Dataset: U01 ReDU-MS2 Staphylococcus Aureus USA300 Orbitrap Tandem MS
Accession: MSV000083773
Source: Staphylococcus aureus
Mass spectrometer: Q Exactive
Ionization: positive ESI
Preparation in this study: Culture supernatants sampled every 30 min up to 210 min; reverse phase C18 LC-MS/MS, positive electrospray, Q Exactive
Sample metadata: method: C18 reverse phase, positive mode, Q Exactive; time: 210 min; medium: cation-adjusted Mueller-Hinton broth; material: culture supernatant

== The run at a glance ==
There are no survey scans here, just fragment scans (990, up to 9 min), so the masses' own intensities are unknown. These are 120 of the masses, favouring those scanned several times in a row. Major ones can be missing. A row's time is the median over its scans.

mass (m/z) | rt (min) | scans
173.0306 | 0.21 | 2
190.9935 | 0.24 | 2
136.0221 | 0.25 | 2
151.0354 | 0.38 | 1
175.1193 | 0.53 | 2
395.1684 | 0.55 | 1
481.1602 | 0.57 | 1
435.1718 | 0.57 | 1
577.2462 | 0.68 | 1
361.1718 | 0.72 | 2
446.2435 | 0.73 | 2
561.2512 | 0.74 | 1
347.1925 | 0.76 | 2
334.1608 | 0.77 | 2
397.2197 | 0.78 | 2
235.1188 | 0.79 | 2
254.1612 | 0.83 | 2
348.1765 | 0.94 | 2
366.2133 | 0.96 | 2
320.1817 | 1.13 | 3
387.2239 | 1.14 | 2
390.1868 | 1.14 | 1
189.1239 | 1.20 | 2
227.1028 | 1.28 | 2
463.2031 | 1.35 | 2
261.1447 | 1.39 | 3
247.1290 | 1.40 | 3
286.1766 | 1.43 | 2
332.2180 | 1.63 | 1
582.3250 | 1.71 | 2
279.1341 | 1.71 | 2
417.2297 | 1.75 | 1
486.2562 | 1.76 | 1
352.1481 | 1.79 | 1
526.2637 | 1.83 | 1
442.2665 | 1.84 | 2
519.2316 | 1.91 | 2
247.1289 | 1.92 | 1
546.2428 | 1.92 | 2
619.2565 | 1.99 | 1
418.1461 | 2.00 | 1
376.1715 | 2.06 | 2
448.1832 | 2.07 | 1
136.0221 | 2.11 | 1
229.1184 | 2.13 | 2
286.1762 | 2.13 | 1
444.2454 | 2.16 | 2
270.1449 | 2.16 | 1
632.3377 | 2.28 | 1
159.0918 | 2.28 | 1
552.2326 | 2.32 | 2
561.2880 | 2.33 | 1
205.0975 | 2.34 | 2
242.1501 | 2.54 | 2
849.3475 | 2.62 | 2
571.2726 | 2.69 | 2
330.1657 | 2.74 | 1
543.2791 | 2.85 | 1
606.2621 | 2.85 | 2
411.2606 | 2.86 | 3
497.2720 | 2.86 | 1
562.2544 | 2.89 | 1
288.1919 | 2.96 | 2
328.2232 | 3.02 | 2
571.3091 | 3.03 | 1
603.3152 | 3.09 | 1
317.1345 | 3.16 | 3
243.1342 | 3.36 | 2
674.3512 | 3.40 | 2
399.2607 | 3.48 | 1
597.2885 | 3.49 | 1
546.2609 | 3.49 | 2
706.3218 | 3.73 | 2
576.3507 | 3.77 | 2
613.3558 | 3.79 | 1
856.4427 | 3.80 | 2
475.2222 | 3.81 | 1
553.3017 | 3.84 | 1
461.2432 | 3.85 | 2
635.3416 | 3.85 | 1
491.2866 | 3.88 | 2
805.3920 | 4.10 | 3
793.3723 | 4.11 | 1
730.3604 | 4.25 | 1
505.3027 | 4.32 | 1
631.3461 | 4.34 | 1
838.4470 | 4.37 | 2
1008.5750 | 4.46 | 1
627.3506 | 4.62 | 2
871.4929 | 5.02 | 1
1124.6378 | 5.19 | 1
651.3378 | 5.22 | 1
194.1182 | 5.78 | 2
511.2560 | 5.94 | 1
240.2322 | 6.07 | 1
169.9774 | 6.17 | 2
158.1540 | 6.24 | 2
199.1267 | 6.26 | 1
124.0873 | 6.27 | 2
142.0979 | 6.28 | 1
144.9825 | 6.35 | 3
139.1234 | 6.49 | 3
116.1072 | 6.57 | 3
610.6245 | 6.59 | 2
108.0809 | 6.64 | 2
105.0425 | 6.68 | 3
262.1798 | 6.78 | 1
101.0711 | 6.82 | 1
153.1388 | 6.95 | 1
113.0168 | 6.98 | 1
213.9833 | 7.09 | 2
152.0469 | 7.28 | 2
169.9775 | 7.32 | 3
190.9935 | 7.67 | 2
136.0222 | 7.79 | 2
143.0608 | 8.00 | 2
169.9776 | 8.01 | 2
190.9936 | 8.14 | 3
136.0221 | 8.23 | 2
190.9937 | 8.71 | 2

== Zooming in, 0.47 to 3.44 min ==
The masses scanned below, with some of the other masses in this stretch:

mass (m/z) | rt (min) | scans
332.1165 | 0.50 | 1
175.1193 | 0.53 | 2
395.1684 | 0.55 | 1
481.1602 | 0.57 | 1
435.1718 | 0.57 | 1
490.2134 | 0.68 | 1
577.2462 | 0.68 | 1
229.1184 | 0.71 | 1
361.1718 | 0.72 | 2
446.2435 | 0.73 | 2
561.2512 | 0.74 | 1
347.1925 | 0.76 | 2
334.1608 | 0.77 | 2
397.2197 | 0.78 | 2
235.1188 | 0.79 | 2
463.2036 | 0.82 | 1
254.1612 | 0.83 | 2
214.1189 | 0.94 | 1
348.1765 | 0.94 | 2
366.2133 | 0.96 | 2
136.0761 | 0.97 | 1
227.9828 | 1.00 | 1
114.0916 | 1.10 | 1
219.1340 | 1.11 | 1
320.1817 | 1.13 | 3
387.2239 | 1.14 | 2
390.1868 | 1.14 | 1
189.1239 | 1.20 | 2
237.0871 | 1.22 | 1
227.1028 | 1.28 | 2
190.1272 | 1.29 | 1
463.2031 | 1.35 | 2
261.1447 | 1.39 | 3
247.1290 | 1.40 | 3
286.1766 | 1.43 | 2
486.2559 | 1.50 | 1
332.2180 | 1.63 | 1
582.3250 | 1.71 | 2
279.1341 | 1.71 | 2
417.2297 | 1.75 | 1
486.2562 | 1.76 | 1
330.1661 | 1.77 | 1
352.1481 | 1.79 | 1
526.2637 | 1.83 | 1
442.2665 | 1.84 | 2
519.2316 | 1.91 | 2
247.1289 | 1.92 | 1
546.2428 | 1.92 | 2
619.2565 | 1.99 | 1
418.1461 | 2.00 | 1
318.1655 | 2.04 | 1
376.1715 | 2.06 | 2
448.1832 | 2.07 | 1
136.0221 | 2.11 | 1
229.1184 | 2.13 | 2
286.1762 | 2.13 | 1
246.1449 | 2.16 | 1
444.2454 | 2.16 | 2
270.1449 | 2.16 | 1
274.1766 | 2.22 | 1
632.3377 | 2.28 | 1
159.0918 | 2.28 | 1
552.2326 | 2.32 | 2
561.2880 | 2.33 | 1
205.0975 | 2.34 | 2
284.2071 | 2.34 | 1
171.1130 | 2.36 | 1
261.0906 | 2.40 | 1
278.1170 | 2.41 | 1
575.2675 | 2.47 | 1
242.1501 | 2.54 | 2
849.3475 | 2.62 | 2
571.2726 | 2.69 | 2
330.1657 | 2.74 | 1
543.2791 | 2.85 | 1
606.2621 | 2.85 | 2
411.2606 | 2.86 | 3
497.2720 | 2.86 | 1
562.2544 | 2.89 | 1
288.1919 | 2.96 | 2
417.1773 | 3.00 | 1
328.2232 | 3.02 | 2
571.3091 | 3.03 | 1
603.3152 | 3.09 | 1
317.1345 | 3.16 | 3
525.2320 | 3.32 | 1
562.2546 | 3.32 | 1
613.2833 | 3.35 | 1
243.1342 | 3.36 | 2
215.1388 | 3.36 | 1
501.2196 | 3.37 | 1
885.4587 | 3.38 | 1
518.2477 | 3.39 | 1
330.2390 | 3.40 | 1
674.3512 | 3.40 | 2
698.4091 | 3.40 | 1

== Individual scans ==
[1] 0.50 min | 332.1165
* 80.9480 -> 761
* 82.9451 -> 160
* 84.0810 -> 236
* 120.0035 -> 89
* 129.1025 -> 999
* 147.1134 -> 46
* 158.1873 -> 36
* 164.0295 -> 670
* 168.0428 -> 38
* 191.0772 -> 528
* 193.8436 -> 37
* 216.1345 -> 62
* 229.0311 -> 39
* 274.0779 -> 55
Fragments with one fitting formula: 129.1025 C6H13N2O+, 84.0810 C5H10N+. Commonly read as 84.0810 (lysine or pipecolate immonium), though other structures fit.

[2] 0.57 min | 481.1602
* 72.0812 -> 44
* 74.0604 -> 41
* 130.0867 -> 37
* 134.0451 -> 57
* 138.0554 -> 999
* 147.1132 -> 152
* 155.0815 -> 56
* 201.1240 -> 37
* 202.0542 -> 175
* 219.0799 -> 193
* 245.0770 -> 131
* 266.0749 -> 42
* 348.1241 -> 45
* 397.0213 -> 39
Fragments with one fitting formula: 155.0815 C7H11N2O2+, 147.1132 C6H15N2O2+, 138.0554 C7H8NO2+. Tentative formulas, best first: C17H29N4O10S+, score 0.25.

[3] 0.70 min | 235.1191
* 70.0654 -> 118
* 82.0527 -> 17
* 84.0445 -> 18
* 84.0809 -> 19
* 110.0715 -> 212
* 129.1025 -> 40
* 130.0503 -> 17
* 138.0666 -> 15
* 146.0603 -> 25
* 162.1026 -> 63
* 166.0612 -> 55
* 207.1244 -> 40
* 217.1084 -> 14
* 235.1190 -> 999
Neutral formula C11H14N4O2 ([M+H]+); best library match Cyclo(his-pro), SMILES [nH]1cncc1CC1NC(=O)C2CCCN2C1=O.
Assigned peaks: 70.0654 C4H8N+; 110.0715 C5H8N3+; 138.0666 C6H8N3O+ (C5H7NO lost); 162.1026 C9H12N3+ (C2H3NO2 lost); 166.0612 C7H8N3O2+ (C4H7N lost); 207.1244 C10H15N4O+ (CO lost); 217.1084 C11H13N4O+ (H2O lost); 235.1190 precursor

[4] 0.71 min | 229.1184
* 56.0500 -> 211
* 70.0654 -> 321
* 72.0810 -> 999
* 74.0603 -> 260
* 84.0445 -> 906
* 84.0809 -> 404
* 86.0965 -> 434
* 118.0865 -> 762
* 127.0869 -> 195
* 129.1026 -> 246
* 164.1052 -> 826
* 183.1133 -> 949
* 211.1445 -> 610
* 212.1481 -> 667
Ion formula C10H17N2O4+; adduct and structure open. Estimated probability 0.99.
Assigned peaks: 56.0500 C3H6N+; 70.0654 C4H8N+; 72.0810 C4H10N+; 74.0603 C3H8NO+; 84.0445 C4H6NO+; 84.0809 C5H10N+; 86.0965 C5H12N+; 118.0865 C5H12NO2+; 127.0869 C6H11N2O+; 129.1026 C6H13N2O+; 183.1133 C9H15N2O2+ (CH2O2 lost)

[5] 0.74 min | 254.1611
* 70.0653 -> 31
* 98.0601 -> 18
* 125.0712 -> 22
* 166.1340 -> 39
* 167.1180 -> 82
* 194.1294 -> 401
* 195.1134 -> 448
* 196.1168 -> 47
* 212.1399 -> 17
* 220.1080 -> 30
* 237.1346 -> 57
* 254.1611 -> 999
[M+H]+ of C11H19N5O2; a weak lead is Verpacamide A, NC(N)=NCCCC1NC(=O)C2CCCN2C1=O or something close to it. Estimated probability 0.59.
Assigned peaks: 70.0653 C4H8N+; 98.0601 C5H8NO+; 125.0712 C6H9N2O+; 166.1340 C9H16N3+ (C2H4N2O2 lost); 167.1180 C9H15N2O+ (C2H5N3O lost); 194.1294 C10H16N3O+ (CH4N2O lost); 195.1134 C10H15N2O2+ (CH5N3 lost); 237.1346 C11H17N4O2+ (NH3 lost); 254.1611 precursor

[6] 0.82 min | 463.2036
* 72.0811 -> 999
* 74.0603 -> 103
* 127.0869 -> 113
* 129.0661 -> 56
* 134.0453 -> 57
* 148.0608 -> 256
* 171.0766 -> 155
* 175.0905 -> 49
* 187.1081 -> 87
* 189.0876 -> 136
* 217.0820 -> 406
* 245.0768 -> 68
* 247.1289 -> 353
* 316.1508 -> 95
Likely formula C18H30N4O10 ([M+H]+, ion C18H31N4O10+). Estimated probability 0.99.
Chance of each structure for C18H30N4O10 [M+H]+: CC(C)C(NC(=O)C(CC(=O)O)NC(=O)C(N)C(C)O)C(=O)NC(CCC(=O)O)C(=O)O (in silico), p=0.21; not listed, p=0.79
Assigned peaks: 72.0811 C4H10N+; 74.0603 C3H8NO+; 127.0869 C6H11N2O+; 129.0661 C5H9N2O2+; 134.0453 C4H8NO4+; 148.0608 C5H10NO4+; 171.0766 C7H11N2O3+; 187.1081 C8H15N2O3+; 189.0876 C7H13N2O4+; 217.0820 C8H13N2O5+; 245.0768 C9H13N2O6+; 247.1289 C10H19N2O5+; 316.1508 C13H22N3O6+

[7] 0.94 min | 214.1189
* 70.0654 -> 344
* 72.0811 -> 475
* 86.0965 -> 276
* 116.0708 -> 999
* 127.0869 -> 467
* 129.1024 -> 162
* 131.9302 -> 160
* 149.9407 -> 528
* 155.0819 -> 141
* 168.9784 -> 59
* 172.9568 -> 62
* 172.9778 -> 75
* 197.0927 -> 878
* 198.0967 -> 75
Likely formula C9H15N3O3 ([M+H]+, ion C9H16N3O3+). Estimated probability 0.81.
Chance of each structure for C9H15N3O3 [M+H]+: 2-[(2S,5S)-3,6-dioxo-5-propan-2-ylpiperazin-2-yl]acetamide, CC(C)C1NC(=O)C(CC(N)=O)NC1=O (in silico), p=0.12; not listed, p=0.88
Assigned peaks: 70.0654 C4H8N+; 72.0811 C4H10N+; 86.0965 C5H12N+; 116.0708 C5H10NO2+ (C4H6N2O lost); 127.0869 C6H11N2O+ (C3H5NO2 lost); 129.1024 C6H13N2O+ (C3H3NO2 lost); 155.0819 C7H11N2O2+ (C2H5NO lost); 197.0927 C9H13N2O3+ (NH3 lost)

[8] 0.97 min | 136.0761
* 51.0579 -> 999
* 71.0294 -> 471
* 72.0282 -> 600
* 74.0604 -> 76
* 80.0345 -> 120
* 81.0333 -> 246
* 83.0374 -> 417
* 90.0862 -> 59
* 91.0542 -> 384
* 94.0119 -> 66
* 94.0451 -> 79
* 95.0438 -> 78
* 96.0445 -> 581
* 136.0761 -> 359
Ion formula C8H10NO+; adduct and structure open.

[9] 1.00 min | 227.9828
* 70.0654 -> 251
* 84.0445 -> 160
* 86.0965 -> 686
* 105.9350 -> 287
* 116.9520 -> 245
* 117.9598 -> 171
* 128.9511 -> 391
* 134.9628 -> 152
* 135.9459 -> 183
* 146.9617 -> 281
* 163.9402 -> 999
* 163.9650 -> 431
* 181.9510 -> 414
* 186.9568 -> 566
Likely inorganic or metal-containing ion. Estimated probability 0.80.

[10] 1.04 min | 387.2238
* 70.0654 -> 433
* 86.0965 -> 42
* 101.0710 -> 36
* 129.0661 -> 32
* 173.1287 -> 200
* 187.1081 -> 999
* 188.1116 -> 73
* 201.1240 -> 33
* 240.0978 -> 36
Likely formula C17H30N4O6 ([M+H]+, ion C17H31N4O6+). Estimated probability 0.99.
Chance of each structure for C17H30N4O6 [M+H]+: CC(NC(=O)C1CCCN1C(=O)C(NC(=O)C(N)C(C)O)C(C)C)C(=O)O (in silico), p=0.21; not listed, p=0.79
Assigned peaks: 70.0654 C4H8N+; 86.0965 C5H12N+; 173.1287 C8H17N2O2+; 187.1081 C8H15N2O3+

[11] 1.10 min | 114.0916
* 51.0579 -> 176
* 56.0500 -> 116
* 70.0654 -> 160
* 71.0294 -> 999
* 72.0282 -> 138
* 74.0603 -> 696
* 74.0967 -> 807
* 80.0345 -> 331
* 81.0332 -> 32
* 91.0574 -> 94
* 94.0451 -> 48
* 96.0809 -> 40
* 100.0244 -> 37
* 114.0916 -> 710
Likely formula C6H11NO ([M+H]+, ion C6H12NO+). Estimated probability 0.86.
Assigned peaks: 56.0500 C3H6N+ (C3H6O lost); 70.0654 C4H8N+ (C2H4O lost); 74.0603 C3H8NO+ (C3H4 lost); 114.0916 precursor

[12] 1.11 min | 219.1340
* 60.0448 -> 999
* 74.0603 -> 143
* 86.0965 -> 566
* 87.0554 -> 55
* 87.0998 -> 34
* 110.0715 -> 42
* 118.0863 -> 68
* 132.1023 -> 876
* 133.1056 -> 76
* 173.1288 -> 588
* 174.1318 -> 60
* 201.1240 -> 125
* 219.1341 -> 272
[M+H]+ of Serylleucine (C9H18N2O4); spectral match. CC(C)CC(NC(=O)C(N)CO)C(=O)O Ambiguous: Ser-Ile (CCC(C)C(NC(=O)C(N)CO)C(=O)O) fits too.
Assigned peaks: 60.0448 C2H6NO+; 74.0603 C3H8NO+; 86.0965 C5H12N+; 87.0554 C3H7N2O+; 132.1023 C6H14NO2+ (C3H5NO2 lost); 173.1288 C8H17N2O2+ (CH2O2 lost); 201.1240 C9H17N2O3+ (H2O lost); 219.1341 precursor

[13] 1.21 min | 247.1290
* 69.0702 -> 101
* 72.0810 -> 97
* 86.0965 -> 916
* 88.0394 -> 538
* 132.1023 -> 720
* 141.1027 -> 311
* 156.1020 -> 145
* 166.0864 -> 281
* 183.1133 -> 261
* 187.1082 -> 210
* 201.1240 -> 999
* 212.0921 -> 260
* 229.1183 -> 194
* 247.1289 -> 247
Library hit: aspartylleucine; C10H18N2O5; [M+H]+; C(=O)(NC(CC(C)C)C(=O)O)C(N)CC(=O)O. Isomers are not excluded.
Assigned peaks: 69.0702 C5H9+; 72.0810 C4H10N+; 86.0965 C5H12N+; 88.0394 C3H6NO2+; 132.1023 C6H14NO2+; 141.1027 C7H13N2O+; 156.1020 C8H14NO2+ (C2H5NO3 lost); 166.0864 C9H12NO2+; 183.1133 C9H15N2O2+ (CH2O2 + H2O lost); 187.1082 C8H15N2O3+ (C2H4O2 lost); 201.1240 C9H17N2O3+ (CH2O2 lost); 212.0921 C10H14NO4+ (H2O + NH3 lost); 229.1183 C10H17N2O4+ (H2O lost); 247.1289 precursor

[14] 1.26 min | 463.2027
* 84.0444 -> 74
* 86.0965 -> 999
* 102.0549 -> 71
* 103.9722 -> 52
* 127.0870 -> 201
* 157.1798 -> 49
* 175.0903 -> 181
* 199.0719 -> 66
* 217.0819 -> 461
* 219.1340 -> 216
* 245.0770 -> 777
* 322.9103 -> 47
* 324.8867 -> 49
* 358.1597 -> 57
Tentative composition C18H31N4O10+. This scan alone may not settle the call. Estimated probability 0.69.
Assigned peaks: 84.0444 C4H6NO+; 86.0965 C5H12N+; 102.0549 C4H8NO2+; 127.0870 C6H11N2O+; 199.0719 C8H11N2O4+; 217.0819 C8H13N2O5+; 219.1340 C9H19N2O4+; 245.0770 C9H13N2O6+

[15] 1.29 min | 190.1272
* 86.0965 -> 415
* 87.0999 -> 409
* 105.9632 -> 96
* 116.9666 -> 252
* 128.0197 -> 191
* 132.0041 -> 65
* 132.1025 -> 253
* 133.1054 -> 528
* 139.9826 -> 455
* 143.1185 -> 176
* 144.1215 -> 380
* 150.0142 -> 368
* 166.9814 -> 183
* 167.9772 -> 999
Ion formula C8H17N2O3+; adduct and structure open. The selected precursor is its M+1 isotope peak.

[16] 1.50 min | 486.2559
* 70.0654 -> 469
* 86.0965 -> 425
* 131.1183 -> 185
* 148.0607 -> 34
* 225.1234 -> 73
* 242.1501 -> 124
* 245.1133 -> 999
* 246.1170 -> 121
Ion formula C21H36N5O8+; adduct and structure open. Estimated probability 1.00.
Assigned peaks: 70.0654 C4H8N+; 86.0965 C5H12N+; 131.1183 C6H15N2O+; 225.1234 C11H17N2O3+; 242.1501 C11H20N3O3+; 245.1133 C10H17N2O5+

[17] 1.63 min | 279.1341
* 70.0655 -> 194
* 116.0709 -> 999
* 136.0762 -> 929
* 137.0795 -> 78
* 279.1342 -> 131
Level 2: tyrosyl-proline | C14H18N2O4 | [M+H]+ | NC(Cc1ccc(O)cc1)C(=O)N1CCCC1C(=O)O.
Assigned peaks: 70.0655 C4H8N+ pyrrolinium (proline/pyrrolidine immonium); 116.0709 C5H10NO2+ (piece *N1CCCC1C(=O)O); 136.0762 C8H10NO+ tyrosine immonium; 279.1342 precursor

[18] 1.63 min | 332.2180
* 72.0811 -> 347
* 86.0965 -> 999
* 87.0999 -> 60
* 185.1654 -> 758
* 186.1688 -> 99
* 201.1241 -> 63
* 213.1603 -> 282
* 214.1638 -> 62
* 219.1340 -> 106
Likely formula C15H29N3O5 ([M+H]+, ion C15H30N3O5+). Estimated probability 0.99.
Chance of each structure for C15H29N3O5 [M+H]+: Leu-Val-Thr, CC(C)CC(N)C(=O)NC(C(=O)NC(C(=O)O)C(C)O)C(C)C, p=0.09; Ile-Val-Thr, CCC(C)C(N)C(=O)NC(C(=O)NC(C(=O)O)C(C)O)C(C)C, p=0.03; not listed, p=0.88
Assigned peaks: 72.0811 C4H10N+; 86.0965 C5H12N+; 185.1654 C10H21N2O+; 201.1241 C9H17N2O3+; 213.1603 C11H21N2O2+; 219.1340 C9H19N2O4+

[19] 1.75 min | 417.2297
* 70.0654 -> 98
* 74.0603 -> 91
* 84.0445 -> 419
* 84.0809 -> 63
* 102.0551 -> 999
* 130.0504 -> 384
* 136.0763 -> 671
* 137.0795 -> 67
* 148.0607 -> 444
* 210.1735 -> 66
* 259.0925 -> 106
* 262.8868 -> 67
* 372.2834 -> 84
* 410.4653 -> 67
Fragments with one fitting formula: 148.0607 C5H10NO4+, 136.0763 C8H10NO+, 130.0504 C5H8NO3+, 102.0551 C4H8NO2+, 84.0809 C5H10N+, 84.0445 C4H6NO+, 74.0603 C3H8NO+, 70.0654 C4H8N+. Commonly read as 136.0763 (tyrosine immonium), 84.0445 (glutamate or glutamine fragment), though other structures fit.

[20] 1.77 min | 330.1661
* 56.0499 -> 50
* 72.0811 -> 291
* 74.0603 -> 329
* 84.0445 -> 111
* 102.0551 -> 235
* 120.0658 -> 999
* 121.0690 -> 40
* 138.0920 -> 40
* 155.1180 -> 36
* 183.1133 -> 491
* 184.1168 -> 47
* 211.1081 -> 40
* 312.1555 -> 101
Likely formula C14H23N3O6 ([M+H]+, ion C14H24N3O6+). Estimated probability 0.71.
Assigned peaks: 56.0499 C3H6N+; 72.0811 C4H10N+; 74.0603 C3H8NO+; 84.0445 C4H6NO+; 102.0551 C4H8NO2+; 120.0658 C4H10NO3+; 138.0920 C8H12NO+; 183.1133 C9H15N2O2+; 211.1081 C10H15N2O3+; 312.1555 C14H22N3O5+ (H2O lost)

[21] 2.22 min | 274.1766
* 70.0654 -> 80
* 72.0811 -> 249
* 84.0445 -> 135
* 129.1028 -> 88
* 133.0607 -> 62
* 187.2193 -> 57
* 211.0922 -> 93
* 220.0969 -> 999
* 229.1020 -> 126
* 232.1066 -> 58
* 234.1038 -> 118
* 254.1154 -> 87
Ion formula C12H24N3O4+; adduct and structure open. This scan alone may not settle the call. Some main peaks are unassigned, so the spectrum may be mixed.

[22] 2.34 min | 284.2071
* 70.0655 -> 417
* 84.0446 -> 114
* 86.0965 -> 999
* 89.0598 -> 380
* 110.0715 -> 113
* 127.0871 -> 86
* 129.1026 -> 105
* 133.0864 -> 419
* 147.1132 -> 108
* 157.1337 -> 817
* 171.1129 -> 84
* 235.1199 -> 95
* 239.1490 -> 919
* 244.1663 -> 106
Tentative composition C12H30NO6+. This spectrum alone may not be enough to confirm it. Estimated probability 0.60.
Assigned peaks: 89.0598 C4H9O2+; 133.0864 C6H13O3+; 239.1490 C10H23O6+ (C2H7N lost)

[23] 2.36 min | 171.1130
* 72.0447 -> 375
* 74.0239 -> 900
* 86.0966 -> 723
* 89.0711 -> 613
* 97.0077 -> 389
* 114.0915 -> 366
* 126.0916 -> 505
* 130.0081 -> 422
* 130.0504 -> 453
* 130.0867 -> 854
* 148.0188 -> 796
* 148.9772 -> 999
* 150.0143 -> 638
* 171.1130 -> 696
Ion formula C8H15N2O2+; adduct and structure open. Estimated probability 0.91.
Assigned peaks: 72.0447 C3H6NO+ (C5H9NO lost); 74.0239 C2H4NO2+ (C6H11N lost); 86.0966 C5H12N+ (C3H3NO2 lost); 89.0711 C3H9N2O+ (C5H6O lost); 114.0915 C6H12NO+ (C2H3NO lost); 126.0916 C7H12NO+ (CH3NO lost); 130.0867 C6H12NO2+ (C2H3N lost); 171.1130 precursor

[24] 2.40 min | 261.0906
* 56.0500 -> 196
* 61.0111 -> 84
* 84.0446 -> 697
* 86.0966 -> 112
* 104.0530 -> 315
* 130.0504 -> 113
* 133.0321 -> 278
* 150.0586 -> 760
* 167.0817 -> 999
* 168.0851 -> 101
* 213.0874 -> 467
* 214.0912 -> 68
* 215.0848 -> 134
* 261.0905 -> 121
Level 2: PyroGlu-Met | C10H16N2O4S | [M+H]+ | CSCCC(NC(=O)C1CCC(=O)N1)C(=O)O.
Assigned peaks: 84.0446 C4H6NO+ (piece *C1CCC(=O)N1); 86.0966 C5H12N+; 104.0530 C4H10NS+; 130.0504 C5H8NO3+; 133.0321 C5H9O2S+ (piece *C(CCSC)C(=O)O); 150.0586 C5H12NO2S+ (piece *NC(CCSC)C(=O)O); 167.0817 C8H11N2O2+ (C2H6O2S lost); 213.0874 C9H13N2O4+ (CH4S lost); 215.0848 C9H15N2O2S+ (CH2O2 lost); 261.0905 precursor

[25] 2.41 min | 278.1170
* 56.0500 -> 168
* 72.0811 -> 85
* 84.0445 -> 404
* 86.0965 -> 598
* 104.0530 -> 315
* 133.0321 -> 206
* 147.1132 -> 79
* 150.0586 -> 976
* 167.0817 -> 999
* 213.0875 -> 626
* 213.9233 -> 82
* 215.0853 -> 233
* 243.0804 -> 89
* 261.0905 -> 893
Comes out with scan 24, and the two masses fit one molecule, C10H16N2O4S, as [M+H]+ there and [M+NH4]+ here. Likely PyroGlu-Met, CSCCC(NC(=O)C1CCC(=O)N1)C(=O)O or a close isomer (C10H16N2O4S, [M+NH4]+). Estimated probability 0.76. Likely class: Carboxylic acids and derivatives.
Assigned peaks: 56.0500 C3H6N+; 72.0811 C4H10N+; 84.0445 C4H6NO+; 86.0965 C5H12N+; 104.0530 C4H10NS+; 133.0321 C5H9O2S+; 147.1132 C6H15N2O2+; 150.0586 C5H12NO2S+; 167.0817 C8H11N2O2+; 213.0875 C9H13N2O4+; 215.0853 C9H15N2O2S+ (CH5NO2 lost); 243.0804 C10H15N2O3S+ (H2O + NH3 lost); 261.0905 C10H17N2O4S+ (NH3 lost)

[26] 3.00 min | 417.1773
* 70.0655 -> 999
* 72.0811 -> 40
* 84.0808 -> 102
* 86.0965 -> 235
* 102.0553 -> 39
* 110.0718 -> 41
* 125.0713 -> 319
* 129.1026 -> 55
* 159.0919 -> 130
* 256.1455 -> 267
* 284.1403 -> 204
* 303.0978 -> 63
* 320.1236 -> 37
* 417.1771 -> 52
Likely O=C(O)CC(NC(=O)C(Cc1c[nH]c2ccccc12)NC(=O)C1CCCN1)C(=O)O or a close isomer (C20H24N4O6, [M+H]+). Estimated probability 0.71.
Assigned peaks: 70.0655 C4H8N+; 72.0811 C4H10N+; 84.0808 C5H10N+; 86.0965 C5H12N+; 110.0718 C5H8N3+; 125.0713 C6H9N2O+; 129.1026 C6H13N2O+; 159.0919 C10H11N2+; 256.1455 C15H18N3O+; 284.1403 C16H18N3O2+; 303.0978 C15H15N2O5+; 417.1771 precursor

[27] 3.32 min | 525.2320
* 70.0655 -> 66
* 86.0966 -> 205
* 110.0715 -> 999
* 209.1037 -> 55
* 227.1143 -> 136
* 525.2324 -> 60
Tentative composition C22H33N6O9+. Estimated probability 0.83.
Assigned peaks: 70.0655 C4H8N+; 86.0966 C5H12N+; 110.0715 C5H8N3+; 209.1037 C9H13N4O2+; 227.1143 C9H15N4O3+; 525.2324 precursor

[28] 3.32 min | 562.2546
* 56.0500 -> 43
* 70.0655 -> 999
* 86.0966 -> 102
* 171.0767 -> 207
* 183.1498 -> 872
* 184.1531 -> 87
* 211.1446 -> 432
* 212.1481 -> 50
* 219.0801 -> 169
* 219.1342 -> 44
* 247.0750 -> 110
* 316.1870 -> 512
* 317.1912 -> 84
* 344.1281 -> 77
Likely formula C23H39N5O9S ([M+H]+, ion C23H40N5O9S+). Estimated probability 0.81.
Chance of each structure for C23H39N5O9S [M+H]+: CSCCC(NC(=O)C(N)CC(=O)O)C(=O)N1CCCC1C(=O)NC(CC(C)C)C(=O)NC(CO)C(=O)O (in silico), p=0.11; not listed, p=0.89
Assigned peaks: 56.0500 C3H6N+; 70.0655 C4H8N+; 86.0966 C5H12N+; 171.0767 C7H11N2O3+; 183.1498 C10H19N2O+; 211.1446 C11H19N2O2+; 219.1342 C9H19N2O4+; 316.1870 C14H26N3O5+; 344.1281 C14H22N3O5S+

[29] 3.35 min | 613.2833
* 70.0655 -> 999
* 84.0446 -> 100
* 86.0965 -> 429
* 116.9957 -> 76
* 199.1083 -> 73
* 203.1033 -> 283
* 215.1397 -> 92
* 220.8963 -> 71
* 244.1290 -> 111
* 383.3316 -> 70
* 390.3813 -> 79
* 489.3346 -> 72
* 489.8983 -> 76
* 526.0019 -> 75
Fragments with one fitting formula: 86.0965 C5H12N+, 84.0446 C4H6NO+, 70.0655 C4H8N+. Commonly read as 86.0965 (leucine or isoleucine immonium), 70.0655 (proline immonium), though other structures fit.

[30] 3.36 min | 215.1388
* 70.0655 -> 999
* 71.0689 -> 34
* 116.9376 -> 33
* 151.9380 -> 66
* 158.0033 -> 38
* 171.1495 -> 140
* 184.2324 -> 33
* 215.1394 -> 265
Likely formula C10H18N2O3 ([M+H]+, ion C10H19N2O3+). Estimated probability 0.74.
Assigned peaks: 70.0655 C4H8N+; 171.1495 C9H19N2O+ (CO2 lost); 215.1394 precursor

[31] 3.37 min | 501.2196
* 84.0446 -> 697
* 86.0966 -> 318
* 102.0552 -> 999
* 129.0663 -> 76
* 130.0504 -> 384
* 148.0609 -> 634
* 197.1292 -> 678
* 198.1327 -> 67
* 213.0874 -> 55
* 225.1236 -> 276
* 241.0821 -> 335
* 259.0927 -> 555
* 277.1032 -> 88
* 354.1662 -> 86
Likely formula C21H32N4O10 ([M+H]+, ion C21H33N4O10+). Estimated probability 0.88.
Chance of each structure for C21H32N4O10 [M+H]+: CC(C)CC(NC(=O)C1CCC(=O)N1)C(=O)NC(CCC(=O)O)C(=O)NC(CCC(=O)O)C(=O)O (in silico), p=0.13; CCC(C)C(NC(=O)C1CCC(=O)N1)C(=O)NC(CCC(=O)O)C(=O)NC(CCC(=O)O)C(=O)O (in silico), p=0.05; not listed, p=0.82
Assigned peaks: 84.0446 C4H6NO+; 86.0966 C5H12N+; 102.0552 C4H8NO2+; 129.0663 C5H9N2O2+; 130.0504 C5H8NO3+; 148.0609 C5H10NO4+; 197.1292 C10H17N2O2+; 213.0874 C9H13N2O4+; 225.1236 C11H17N2O3+; 241.0821 C10H13N2O5+; 259.0927 C10H15N2O6+; 277.1032 C10H17N2O7+; 354.1662 C16H24N3O6+

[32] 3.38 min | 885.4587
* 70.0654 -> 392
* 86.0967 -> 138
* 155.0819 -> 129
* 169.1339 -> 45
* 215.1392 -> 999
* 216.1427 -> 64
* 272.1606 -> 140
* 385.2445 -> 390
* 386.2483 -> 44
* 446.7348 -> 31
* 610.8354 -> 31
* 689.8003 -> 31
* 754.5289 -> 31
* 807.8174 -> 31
Fragments with one fitting formula: 155.0819 C7H11N2O2+, 86.0967 C5H12N+, 70.0654 C4H8N+. Commonly read as 70.0654 (proline immonium), though other structures fit.

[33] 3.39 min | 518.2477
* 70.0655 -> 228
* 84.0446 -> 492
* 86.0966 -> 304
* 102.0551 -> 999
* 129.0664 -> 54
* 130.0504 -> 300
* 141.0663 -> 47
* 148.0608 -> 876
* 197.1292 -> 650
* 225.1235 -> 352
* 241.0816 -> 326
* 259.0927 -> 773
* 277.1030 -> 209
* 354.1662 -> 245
Elutes with scan 31, and the two masses fit one molecule, C21H32N4O10, as [M+H]+ there and [M+NH4]+ here. That would make the ion C21H36N5O10+.
Chance of each structure for C21H32N4O10 [M+NH4]+: CC(C)CC(NC(=O)C1CCC(=O)N1)C(=O)NC(CCC(=O)O)C(=O)NC(CCC(=O)O)C(=O)O (in silico), p=0.13; CCC(C)C(NC(=O)C1CCC(=O)N1)C(=O)NC(CCC(=O)O)C(=O)NC(CCC(=O)O)C(=O)O (in silico), p=0.07; not listed, p=0.80
Assigned peaks: 70.0655 C4H8N+; 84.0446 C4H6NO+; 86.0966 C5H12N+; 102.0551 C4H8NO2+; 129.0664 C5H9N2O2+; 130.0504 C5H8NO3+; 141.0663 C6H9N2O2+; 148.0608 C5H10NO4+; 197.1292 C10H17N2O2+; 225.1235 C11H17N2O3+; 241.0816 C10H13N2O5+; 259.0927 C10H15N2O6+; 277.1030 C10H17N2O7+; 354.1662 C16H24N3O6+

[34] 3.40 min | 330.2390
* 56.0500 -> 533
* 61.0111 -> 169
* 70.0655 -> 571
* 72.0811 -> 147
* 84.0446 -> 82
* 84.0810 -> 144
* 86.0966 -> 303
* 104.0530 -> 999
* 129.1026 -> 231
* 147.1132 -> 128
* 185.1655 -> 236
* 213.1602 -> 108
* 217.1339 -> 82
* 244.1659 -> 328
Ion formula C16H32N3O4+; adduct and structure open. Estimated probability 0.99.
Assigned peaks: 56.0500 C3H6N+; 70.0655 C4H8N+; 72.0811 C4H10N+; 84.0446 C4H6NO+; 84.0810 C5H10N+; 86.0966 C5H12N+; 129.1026 C6H13N2O+; 147.1132 C6H15N2O2+; 185.1655 C10H21N2O+; 213.1602 C11H21N2O2+; 217.1339 C13H17N2O+; 244.1659 C11H22N3O3+ (C5H10O lost)

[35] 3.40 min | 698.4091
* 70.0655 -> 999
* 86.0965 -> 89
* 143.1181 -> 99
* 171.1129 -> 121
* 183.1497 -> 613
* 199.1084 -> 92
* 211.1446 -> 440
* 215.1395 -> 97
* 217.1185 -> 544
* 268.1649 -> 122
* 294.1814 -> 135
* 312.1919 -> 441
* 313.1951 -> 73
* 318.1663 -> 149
Likely formula C32H55N7O10 ([M+H]+, ion C32H56N7O10+). Estimated probability 0.83.
Assigned peaks: 70.0655 C4H8N+; 86.0965 C5H12N+; 143.1181 C7H15N2O+; 171.1129 C8H15N2O2+; 183.1497 C10H19N2O+; 199.1084 C9H15N2O3+; 211.1446 C11H19N2O2+; 215.1395 C10H19N2O3+; 217.1185 C9H17N2O4+; 268.1649 C11H20N6O2+•; 294.1814 C15H24N3O3+; 312.1919 C15H26N3O4+; 318.1663 C13H24N3O6+

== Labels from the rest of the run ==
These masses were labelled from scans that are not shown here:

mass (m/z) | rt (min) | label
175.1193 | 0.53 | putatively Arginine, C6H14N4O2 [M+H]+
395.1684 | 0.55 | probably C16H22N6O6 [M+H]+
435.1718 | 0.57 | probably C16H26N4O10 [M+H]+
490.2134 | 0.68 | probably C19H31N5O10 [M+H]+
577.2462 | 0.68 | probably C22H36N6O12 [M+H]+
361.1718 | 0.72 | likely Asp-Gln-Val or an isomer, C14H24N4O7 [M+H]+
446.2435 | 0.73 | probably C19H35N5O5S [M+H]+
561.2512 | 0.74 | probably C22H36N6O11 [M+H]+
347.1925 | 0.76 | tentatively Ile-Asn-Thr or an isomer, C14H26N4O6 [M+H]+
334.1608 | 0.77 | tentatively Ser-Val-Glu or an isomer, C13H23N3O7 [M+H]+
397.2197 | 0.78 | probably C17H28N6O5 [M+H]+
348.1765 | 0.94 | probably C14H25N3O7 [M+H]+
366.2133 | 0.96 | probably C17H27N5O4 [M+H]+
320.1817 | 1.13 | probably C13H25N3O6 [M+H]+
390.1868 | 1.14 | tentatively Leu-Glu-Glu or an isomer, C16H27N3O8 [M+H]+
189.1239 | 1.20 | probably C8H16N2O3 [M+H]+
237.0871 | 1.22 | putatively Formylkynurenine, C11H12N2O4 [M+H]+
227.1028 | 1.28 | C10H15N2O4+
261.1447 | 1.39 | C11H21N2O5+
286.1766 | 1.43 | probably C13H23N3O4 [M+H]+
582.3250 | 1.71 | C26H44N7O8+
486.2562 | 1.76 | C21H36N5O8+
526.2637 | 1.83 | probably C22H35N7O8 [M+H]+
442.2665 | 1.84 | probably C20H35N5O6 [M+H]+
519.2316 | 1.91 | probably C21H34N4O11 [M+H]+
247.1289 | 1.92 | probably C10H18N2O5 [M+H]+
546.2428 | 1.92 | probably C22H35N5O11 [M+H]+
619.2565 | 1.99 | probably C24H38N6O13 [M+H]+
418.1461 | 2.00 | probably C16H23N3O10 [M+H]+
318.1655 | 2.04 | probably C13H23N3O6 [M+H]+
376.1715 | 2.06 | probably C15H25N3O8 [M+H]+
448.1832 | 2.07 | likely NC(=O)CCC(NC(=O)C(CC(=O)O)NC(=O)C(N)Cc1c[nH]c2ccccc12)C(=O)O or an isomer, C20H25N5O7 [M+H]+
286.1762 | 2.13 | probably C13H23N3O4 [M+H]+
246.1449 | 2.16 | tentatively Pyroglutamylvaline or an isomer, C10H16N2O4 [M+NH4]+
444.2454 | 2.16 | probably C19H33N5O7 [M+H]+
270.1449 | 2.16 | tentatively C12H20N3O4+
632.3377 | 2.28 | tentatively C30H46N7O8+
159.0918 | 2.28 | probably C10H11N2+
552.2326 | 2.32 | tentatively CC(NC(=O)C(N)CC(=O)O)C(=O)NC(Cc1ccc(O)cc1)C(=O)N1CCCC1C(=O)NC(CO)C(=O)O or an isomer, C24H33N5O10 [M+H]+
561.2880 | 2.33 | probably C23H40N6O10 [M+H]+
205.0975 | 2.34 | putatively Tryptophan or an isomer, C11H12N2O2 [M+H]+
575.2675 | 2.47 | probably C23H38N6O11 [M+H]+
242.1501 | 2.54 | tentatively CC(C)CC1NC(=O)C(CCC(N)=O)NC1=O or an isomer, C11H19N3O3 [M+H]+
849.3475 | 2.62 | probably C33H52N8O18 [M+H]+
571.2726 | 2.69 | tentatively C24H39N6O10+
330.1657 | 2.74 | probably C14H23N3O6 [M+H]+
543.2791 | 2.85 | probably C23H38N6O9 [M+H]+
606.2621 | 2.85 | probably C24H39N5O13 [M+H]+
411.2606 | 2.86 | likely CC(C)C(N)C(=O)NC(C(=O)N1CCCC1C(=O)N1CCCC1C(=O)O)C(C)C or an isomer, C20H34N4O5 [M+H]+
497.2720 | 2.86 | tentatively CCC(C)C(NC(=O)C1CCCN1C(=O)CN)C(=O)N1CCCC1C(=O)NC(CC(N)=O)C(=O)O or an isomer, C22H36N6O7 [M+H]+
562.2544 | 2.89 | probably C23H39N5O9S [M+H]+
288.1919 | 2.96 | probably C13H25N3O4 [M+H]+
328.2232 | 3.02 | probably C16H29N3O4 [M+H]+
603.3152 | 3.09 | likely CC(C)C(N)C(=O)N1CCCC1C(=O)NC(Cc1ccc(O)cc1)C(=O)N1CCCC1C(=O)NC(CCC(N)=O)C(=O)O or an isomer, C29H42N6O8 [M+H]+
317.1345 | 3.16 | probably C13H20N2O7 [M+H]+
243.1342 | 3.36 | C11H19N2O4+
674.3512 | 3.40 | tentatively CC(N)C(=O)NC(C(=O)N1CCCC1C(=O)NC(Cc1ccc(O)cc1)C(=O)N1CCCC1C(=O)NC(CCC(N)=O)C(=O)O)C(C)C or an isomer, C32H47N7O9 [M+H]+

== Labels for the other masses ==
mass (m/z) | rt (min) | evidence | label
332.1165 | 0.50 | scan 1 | unknown
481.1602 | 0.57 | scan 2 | unknown
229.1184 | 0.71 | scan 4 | C10H17N2O4+
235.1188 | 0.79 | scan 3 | putatively Cyclo(his-pro), C11H14N4O2 [M+H]+
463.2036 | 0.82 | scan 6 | probably C18H30N4O10 [M+H]+
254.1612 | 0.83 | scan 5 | tentatively Verpacamide A or an isomer, C11H19N5O2 [M+H]+
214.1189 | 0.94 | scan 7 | probably C9H15N3O3 [M+H]+
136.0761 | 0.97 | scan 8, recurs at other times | probably C8H10NO+ (perhaps background, or a peak's tail)
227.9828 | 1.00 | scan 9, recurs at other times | probably an inorganic or metal-containing ion (perhaps background, or a peak's tail)
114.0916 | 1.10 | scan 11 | probably C6H11NO [M+H]+
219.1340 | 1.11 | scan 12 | putatively Serylleucine or an isomer, C9H18N2O4 [M+H]+
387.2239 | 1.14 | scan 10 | probably C17H30N4O6 [M+H]+
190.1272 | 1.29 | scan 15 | perhaps an isotope peak of C8H17N2O3+
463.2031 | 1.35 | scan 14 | tentatively C18H31N4O10+
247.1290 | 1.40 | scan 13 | putatively aspartylleucine or an isomer, C10H18N2O5 [M+H]+
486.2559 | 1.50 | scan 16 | C21H36N5O8+
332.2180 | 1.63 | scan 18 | probably C15H29N3O5 [M+H]+
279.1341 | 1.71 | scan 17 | putatively tyrosyl-proline, C14H18N2O4 [M+H]+
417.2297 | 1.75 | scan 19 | unknown
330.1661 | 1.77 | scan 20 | probably C14H23N3O6 [M+H]+
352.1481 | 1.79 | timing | probably [M+Na]+ of the molecule that gives 330.1661 (C14H23N3O6)
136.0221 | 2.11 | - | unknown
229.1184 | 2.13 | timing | probably [M+H]+ of the molecule that gives 246.1449 (tentatively Pyroglutamylvaline or an isomer)
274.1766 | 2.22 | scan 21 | probably C12H24N3O4+ (the spectrum may be mixed)
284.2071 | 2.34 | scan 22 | tentatively C12H30NO6+
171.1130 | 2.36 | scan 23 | C8H15N2O2+
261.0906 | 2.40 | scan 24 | putatively PyroGlu-Met, C10H16N2O4S [M+H]+
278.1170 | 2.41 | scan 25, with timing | probably [M+NH4]+ of the molecule that gives 261.0906 (putatively PyroGlu-Met)
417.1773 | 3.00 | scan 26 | likely O=C(O)CC(NC(=O)C(Cc1c[nH]c2ccccc12)NC(=O)C1CCCN1)C(=O)O or an isomer, C20H24N4O6 [M+H]+
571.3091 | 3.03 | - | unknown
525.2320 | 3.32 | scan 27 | tentatively C22H33N6O9+
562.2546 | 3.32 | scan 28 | probably C23H39N5O9S [M+H]+
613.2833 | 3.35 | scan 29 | unknown
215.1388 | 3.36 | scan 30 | probably C10H18N2O3 [M+H]+
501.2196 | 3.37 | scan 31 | probably C21H32N4O10 [M+H]+
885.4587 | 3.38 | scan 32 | unknown
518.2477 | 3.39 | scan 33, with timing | probably [M+NH4]+ of the molecule that gives 501.2196 (C21H32N4O10)
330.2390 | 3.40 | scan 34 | C16H32N3O4+
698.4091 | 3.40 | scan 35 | probably C32H55N7O10 [M+H]+

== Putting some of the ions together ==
- At 1.77 min, 2 masses probably come from one molecule, C14H23N3O6: 330.1661 [M+H]+ and 352.1481 [M+Na]+.
- At 2.16 min, 2 masses probably come from one molecule, tentatively Pyroglutamylvaline or an isomer (C10H16N2O4): 246.1449 [M+NH4]+ and 229.1184 [M+H]+.
- At 2.40 min, 2 masses probably come from one molecule, putatively PyroGlu-Met (C10H16N2O4S): 261.0906 [M+H]+ and 278.1170 [M+NH4]+.
- At 3.37 min, 2 masses probably come from one molecule, C21H32N4O10: 501.2196 [M+H]+ and 518.2477 [M+NH4]+.